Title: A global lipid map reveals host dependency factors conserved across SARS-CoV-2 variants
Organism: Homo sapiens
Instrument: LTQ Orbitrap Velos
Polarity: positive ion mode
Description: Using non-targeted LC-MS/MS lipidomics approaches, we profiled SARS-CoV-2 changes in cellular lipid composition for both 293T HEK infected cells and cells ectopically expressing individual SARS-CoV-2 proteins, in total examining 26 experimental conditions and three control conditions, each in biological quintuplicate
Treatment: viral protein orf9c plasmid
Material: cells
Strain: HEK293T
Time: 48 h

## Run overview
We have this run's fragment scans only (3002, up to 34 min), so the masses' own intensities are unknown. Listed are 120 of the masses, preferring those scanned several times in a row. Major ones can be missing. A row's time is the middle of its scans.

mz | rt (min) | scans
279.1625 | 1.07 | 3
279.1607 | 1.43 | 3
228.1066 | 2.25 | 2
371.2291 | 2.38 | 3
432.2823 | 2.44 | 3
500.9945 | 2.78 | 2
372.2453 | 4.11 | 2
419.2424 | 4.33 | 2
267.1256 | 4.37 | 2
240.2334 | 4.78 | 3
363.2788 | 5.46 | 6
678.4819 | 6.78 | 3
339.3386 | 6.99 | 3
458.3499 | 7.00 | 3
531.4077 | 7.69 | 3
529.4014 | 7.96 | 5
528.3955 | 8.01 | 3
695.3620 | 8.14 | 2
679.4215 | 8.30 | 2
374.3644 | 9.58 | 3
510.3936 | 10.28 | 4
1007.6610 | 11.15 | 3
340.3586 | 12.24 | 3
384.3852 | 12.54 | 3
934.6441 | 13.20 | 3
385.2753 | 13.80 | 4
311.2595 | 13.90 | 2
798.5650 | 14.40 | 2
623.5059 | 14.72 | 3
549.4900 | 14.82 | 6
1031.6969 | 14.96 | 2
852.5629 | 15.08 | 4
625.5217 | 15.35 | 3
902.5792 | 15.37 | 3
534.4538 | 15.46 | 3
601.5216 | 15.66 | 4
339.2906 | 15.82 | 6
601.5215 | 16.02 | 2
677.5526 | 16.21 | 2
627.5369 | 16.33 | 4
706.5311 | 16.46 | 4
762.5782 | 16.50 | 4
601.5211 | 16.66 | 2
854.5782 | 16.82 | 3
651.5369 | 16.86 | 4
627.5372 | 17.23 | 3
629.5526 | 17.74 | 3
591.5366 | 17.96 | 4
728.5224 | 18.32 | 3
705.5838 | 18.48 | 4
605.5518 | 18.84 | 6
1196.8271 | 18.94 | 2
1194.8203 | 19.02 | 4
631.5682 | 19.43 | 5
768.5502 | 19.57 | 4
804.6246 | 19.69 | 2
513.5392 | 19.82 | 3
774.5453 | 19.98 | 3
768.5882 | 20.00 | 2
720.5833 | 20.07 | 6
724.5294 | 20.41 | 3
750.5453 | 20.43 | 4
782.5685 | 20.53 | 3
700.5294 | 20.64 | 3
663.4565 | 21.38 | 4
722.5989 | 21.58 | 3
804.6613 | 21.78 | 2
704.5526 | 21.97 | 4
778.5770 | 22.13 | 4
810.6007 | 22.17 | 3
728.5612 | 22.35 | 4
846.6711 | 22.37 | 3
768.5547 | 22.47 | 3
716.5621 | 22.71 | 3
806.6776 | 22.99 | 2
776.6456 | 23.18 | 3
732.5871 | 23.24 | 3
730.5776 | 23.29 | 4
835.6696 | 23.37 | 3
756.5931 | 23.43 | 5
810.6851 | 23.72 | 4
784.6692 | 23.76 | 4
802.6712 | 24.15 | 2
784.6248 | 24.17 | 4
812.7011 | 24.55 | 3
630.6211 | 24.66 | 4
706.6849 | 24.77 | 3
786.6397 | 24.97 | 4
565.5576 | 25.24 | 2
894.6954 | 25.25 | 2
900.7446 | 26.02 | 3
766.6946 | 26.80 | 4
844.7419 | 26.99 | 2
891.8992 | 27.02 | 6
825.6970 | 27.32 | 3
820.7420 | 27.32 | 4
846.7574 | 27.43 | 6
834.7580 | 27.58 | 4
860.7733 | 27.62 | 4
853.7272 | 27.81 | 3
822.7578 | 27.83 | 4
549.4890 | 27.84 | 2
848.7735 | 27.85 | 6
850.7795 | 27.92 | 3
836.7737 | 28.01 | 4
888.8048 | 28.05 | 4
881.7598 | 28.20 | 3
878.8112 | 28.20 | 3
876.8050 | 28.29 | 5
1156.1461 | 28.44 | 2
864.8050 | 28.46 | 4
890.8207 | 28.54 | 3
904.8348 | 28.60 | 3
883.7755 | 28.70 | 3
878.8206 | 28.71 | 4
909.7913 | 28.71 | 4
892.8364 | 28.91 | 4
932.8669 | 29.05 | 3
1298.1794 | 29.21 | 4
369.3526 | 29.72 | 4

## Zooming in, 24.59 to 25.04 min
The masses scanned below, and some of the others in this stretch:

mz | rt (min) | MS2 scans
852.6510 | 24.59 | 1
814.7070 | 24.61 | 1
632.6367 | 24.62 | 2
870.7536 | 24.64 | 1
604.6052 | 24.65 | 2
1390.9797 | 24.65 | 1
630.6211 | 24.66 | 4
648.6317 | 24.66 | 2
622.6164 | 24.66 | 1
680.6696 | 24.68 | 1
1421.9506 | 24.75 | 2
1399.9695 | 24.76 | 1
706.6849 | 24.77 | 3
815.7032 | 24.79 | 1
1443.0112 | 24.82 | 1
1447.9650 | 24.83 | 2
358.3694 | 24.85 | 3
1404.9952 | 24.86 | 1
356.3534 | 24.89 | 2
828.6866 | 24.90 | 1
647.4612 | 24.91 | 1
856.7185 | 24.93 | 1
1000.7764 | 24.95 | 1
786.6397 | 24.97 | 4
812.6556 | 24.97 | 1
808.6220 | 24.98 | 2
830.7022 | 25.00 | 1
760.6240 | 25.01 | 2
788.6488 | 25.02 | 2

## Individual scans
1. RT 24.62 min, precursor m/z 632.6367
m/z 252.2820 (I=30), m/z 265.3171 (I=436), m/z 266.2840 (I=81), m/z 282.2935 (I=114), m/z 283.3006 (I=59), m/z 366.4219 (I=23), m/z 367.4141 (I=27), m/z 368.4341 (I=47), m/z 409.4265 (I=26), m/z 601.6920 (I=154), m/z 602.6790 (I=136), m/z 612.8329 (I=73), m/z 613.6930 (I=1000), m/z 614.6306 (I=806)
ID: The ion is C42H82NO2+. A better scan would help confirm this. Some main peaks are unassigned, so the spectrum may be mixed.

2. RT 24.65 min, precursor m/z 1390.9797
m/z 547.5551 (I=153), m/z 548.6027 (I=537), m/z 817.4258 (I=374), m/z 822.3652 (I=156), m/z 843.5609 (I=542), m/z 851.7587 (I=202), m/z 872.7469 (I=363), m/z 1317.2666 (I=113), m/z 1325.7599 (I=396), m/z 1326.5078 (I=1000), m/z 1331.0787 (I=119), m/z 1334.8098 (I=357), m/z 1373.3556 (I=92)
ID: Tentative composition C75H142NO17P2+. A better scan would help confirm this. Some main peaks are unassigned, so the spectrum may be mixed.

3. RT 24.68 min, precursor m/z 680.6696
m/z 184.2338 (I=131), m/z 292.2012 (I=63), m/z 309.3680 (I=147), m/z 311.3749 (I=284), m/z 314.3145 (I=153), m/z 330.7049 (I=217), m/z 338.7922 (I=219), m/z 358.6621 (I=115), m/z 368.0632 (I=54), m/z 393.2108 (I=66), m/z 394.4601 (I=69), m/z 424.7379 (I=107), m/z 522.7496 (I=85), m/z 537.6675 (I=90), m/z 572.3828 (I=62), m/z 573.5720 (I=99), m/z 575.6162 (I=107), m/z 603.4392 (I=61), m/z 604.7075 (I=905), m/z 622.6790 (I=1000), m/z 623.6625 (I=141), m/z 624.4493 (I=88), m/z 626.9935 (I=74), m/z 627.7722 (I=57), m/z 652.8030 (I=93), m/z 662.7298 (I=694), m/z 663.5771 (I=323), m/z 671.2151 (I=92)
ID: Likely inorganic or metal-containing ion.

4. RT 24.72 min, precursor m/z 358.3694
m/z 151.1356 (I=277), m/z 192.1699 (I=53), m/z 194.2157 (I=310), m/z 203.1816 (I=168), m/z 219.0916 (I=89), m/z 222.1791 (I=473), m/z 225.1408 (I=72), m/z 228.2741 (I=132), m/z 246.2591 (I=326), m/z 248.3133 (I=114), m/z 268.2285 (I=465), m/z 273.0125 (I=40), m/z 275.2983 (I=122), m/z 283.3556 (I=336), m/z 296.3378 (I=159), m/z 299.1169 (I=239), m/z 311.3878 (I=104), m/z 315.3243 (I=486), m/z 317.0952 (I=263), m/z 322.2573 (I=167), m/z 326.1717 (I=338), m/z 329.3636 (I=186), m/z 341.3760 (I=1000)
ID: Tentative composition C22H48NO2+. Some main peaks are unassigned, so the spectrum may be mixed.

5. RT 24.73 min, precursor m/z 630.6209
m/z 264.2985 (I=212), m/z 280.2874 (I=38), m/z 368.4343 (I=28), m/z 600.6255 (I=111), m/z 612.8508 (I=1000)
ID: The ion is C42H80NO2+. A better scan would help confirm this. Some main peaks are unassigned, so the spectrum may be mixed.

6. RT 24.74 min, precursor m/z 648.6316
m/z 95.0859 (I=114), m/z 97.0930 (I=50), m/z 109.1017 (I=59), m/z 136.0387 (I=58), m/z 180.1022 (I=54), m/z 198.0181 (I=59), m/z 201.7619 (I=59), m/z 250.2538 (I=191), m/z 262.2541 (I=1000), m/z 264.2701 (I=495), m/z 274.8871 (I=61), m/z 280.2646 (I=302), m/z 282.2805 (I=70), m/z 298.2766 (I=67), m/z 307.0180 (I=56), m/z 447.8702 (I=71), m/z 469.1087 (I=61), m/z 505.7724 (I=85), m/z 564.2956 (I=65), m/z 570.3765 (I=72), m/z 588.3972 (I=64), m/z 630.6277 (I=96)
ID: Cer 42:2;O2, C42H81NO3, [M+H]+; ceramide by its class-specific fragments.
Assigned peaks: 282.2805 = C18H36NO+; 280.2646 = C18H34NO+; 264.2701 = C18H34N+; 262.2541 = C18H32N+; 250.2538 = C17H32N+; 180.1022 = C10H14NO2+; 109.1017 = C8H13+; 95.0859 = C7H11+

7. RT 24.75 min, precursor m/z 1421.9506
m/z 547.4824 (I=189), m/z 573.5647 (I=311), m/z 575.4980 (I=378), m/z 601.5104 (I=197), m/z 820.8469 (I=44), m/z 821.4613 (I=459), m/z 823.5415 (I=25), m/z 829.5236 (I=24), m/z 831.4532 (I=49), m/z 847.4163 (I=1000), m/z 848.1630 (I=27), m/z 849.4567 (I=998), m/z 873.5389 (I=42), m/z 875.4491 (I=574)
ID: Tentative composition C77H140NaO17P2+. This ion alone may not settle the call. Some main peaks are unassigned, so the spectrum may be mixed.

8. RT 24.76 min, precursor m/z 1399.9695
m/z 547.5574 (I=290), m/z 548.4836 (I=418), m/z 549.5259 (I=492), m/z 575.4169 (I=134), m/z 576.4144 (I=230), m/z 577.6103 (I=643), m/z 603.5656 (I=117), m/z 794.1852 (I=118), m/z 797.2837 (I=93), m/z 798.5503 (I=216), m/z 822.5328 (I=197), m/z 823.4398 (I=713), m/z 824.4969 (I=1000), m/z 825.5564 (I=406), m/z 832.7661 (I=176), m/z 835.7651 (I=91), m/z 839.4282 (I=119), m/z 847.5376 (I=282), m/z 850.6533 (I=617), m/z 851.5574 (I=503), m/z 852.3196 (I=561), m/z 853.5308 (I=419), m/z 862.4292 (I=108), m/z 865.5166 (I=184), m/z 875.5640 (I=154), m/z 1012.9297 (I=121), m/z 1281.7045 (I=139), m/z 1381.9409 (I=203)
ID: Tentative composition C77H141O17P2+. This ion alone may not settle the call. Some main peaks are unassigned, so the spectrum may be mixed.

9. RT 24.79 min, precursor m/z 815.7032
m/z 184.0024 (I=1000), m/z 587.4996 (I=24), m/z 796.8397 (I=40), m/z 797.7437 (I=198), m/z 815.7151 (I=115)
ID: Tentative composition C47H96N2O6P+.

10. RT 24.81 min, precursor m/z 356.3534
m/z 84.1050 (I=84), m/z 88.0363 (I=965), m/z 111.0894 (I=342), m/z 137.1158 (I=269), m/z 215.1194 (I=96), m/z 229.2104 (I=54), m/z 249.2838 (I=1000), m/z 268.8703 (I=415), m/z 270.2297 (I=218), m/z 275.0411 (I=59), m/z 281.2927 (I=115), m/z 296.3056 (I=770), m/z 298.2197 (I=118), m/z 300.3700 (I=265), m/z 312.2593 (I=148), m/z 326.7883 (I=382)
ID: Tentative composition C22H46NO2+. Some main peaks are unassigned, so the spectrum may be mixed.

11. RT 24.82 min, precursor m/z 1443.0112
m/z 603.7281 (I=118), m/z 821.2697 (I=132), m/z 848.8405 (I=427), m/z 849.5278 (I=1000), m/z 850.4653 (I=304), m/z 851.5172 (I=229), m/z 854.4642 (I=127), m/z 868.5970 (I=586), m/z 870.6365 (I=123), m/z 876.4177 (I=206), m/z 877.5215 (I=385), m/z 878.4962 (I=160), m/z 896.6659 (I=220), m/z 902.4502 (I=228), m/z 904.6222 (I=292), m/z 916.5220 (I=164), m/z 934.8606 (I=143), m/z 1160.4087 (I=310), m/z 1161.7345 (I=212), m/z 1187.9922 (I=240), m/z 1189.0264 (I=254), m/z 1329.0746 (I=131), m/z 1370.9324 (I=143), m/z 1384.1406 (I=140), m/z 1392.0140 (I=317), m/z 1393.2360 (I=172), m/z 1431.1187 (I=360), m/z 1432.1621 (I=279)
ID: Tentative composition C79H146NO17P2+. Some main peaks are unassigned, so the spectrum may be mixed.

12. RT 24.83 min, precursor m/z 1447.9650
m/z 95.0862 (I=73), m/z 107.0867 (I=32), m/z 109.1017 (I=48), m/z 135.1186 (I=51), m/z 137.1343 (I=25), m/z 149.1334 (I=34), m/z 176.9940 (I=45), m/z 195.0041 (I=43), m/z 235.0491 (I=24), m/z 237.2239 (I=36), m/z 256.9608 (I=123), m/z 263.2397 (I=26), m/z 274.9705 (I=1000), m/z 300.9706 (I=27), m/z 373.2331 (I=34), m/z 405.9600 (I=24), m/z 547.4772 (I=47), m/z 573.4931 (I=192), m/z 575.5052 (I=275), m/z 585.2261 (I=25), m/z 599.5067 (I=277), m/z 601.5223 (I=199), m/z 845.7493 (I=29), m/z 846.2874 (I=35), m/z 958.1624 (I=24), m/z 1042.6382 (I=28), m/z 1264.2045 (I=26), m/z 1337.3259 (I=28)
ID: Tentative composition C79H142NaO17P2+. This ion alone may not settle the call.

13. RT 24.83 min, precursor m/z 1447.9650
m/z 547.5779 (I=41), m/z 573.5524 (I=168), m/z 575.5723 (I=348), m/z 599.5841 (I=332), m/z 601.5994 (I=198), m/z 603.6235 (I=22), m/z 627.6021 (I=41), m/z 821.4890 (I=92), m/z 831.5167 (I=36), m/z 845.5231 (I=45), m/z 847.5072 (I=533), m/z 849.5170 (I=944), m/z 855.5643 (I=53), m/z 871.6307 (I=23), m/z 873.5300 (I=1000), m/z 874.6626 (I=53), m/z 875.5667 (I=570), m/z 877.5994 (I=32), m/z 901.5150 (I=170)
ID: Tentative composition C79H142NaO17P2+. This ion alone may not settle the call. Some main peaks are unassigned, so the spectrum may be mixed.

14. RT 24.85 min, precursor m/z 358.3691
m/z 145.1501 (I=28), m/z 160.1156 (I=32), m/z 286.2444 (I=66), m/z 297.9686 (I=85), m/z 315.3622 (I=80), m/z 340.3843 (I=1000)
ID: Tentative composition C22H48NO2+. Some main peaks are unassigned, so the spectrum may be mixed.

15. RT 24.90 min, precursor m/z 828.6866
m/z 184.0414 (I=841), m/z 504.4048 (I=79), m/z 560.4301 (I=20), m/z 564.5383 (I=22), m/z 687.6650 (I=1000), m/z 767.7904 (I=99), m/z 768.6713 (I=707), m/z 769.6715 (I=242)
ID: Tentative composition C48H95NO7P+.

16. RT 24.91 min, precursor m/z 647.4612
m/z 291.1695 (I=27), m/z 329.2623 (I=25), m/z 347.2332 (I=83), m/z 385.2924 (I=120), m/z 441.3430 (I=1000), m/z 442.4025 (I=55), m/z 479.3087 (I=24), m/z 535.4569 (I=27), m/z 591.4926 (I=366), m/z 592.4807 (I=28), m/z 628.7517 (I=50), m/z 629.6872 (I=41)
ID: The ion is C42H64O3P+. A better scan would help confirm this. Some main peaks are unassigned, so the spectrum may be mixed.

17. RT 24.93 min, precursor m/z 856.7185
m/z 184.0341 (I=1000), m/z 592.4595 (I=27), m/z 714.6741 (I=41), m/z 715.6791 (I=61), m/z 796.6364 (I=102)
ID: Tentative composition C50H99NO7P+. A better scan would help confirm this. Some main peaks are unassigned, so the spectrum may be mixed.

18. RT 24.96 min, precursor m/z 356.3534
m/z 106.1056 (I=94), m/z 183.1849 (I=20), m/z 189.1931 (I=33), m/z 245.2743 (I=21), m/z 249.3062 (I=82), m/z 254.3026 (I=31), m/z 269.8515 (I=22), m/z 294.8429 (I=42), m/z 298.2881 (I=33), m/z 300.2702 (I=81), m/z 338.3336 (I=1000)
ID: Tentative composition C22H46NO2+. Some main peaks are unassigned, so the spectrum may be mixed.

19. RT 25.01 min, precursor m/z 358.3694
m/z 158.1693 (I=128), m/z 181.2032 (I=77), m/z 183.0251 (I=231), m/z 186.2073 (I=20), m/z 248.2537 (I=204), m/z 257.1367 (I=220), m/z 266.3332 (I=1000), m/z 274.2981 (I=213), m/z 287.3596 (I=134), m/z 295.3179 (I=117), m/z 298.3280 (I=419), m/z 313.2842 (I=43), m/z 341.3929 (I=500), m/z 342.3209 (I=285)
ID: Tentative composition C22H48NO2+. Some main peaks are unassigned, so the spectrum may be mixed.

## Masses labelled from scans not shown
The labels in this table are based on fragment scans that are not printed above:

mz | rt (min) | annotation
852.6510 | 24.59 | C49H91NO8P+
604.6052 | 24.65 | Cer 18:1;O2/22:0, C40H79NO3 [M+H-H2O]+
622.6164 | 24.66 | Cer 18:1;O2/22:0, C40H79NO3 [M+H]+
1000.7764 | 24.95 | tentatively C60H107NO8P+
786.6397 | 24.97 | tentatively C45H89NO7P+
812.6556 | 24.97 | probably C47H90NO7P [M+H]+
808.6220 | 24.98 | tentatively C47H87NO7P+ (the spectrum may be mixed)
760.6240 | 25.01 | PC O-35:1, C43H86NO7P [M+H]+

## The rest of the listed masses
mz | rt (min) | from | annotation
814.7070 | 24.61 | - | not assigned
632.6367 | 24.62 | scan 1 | probably C42H82NO2+ (the spectrum may be mixed)
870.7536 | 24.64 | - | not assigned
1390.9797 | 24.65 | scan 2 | tentatively C75H142NO17P2+ (the spectrum may be mixed)
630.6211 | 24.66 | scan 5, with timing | probably [M+H-H2O]+ of the molecule that gives 648.6317 (Cer 42:2;O2)
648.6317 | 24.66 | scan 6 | Cer 42:2;O2, C42H81NO3 [M+H]+
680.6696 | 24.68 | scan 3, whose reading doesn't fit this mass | not assigned
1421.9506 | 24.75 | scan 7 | tentatively C77H140NaO17P2+ (the spectrum may be mixed)
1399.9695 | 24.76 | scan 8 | tentatively C77H141O17P2+ (the spectrum may be mixed)
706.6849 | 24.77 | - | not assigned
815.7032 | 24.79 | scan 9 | tentatively C47H96N2O6P+
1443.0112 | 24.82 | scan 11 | tentatively C79H146NO17P2+ (the spectrum may be mixed)
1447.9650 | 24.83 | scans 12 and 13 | tentatively C79H142NaO17P2+
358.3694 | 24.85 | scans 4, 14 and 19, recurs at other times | tentatively C22H48NO2+ (the spectrum may be mixed) (perhaps background, or a peak's tail)
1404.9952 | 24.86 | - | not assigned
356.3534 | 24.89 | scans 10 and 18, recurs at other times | tentatively C22H46NO2+ (the spectrum may be mixed) (perhaps background, or a peak's tail)
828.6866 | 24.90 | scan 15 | tentatively C48H95NO7P+
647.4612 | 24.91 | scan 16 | probably C42H64O3P+ (the spectrum may be mixed)
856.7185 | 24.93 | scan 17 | tentatively C50H99NO7P+ (the spectrum may be mixed)
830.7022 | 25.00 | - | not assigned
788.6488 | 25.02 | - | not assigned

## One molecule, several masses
- At 24.66 min, 2 masses probably come from one molecule, Cer 42:2;O2 (C42H81NO3): 648.6317 [M+H]+ and 630.6211 [M+H-H2O]+.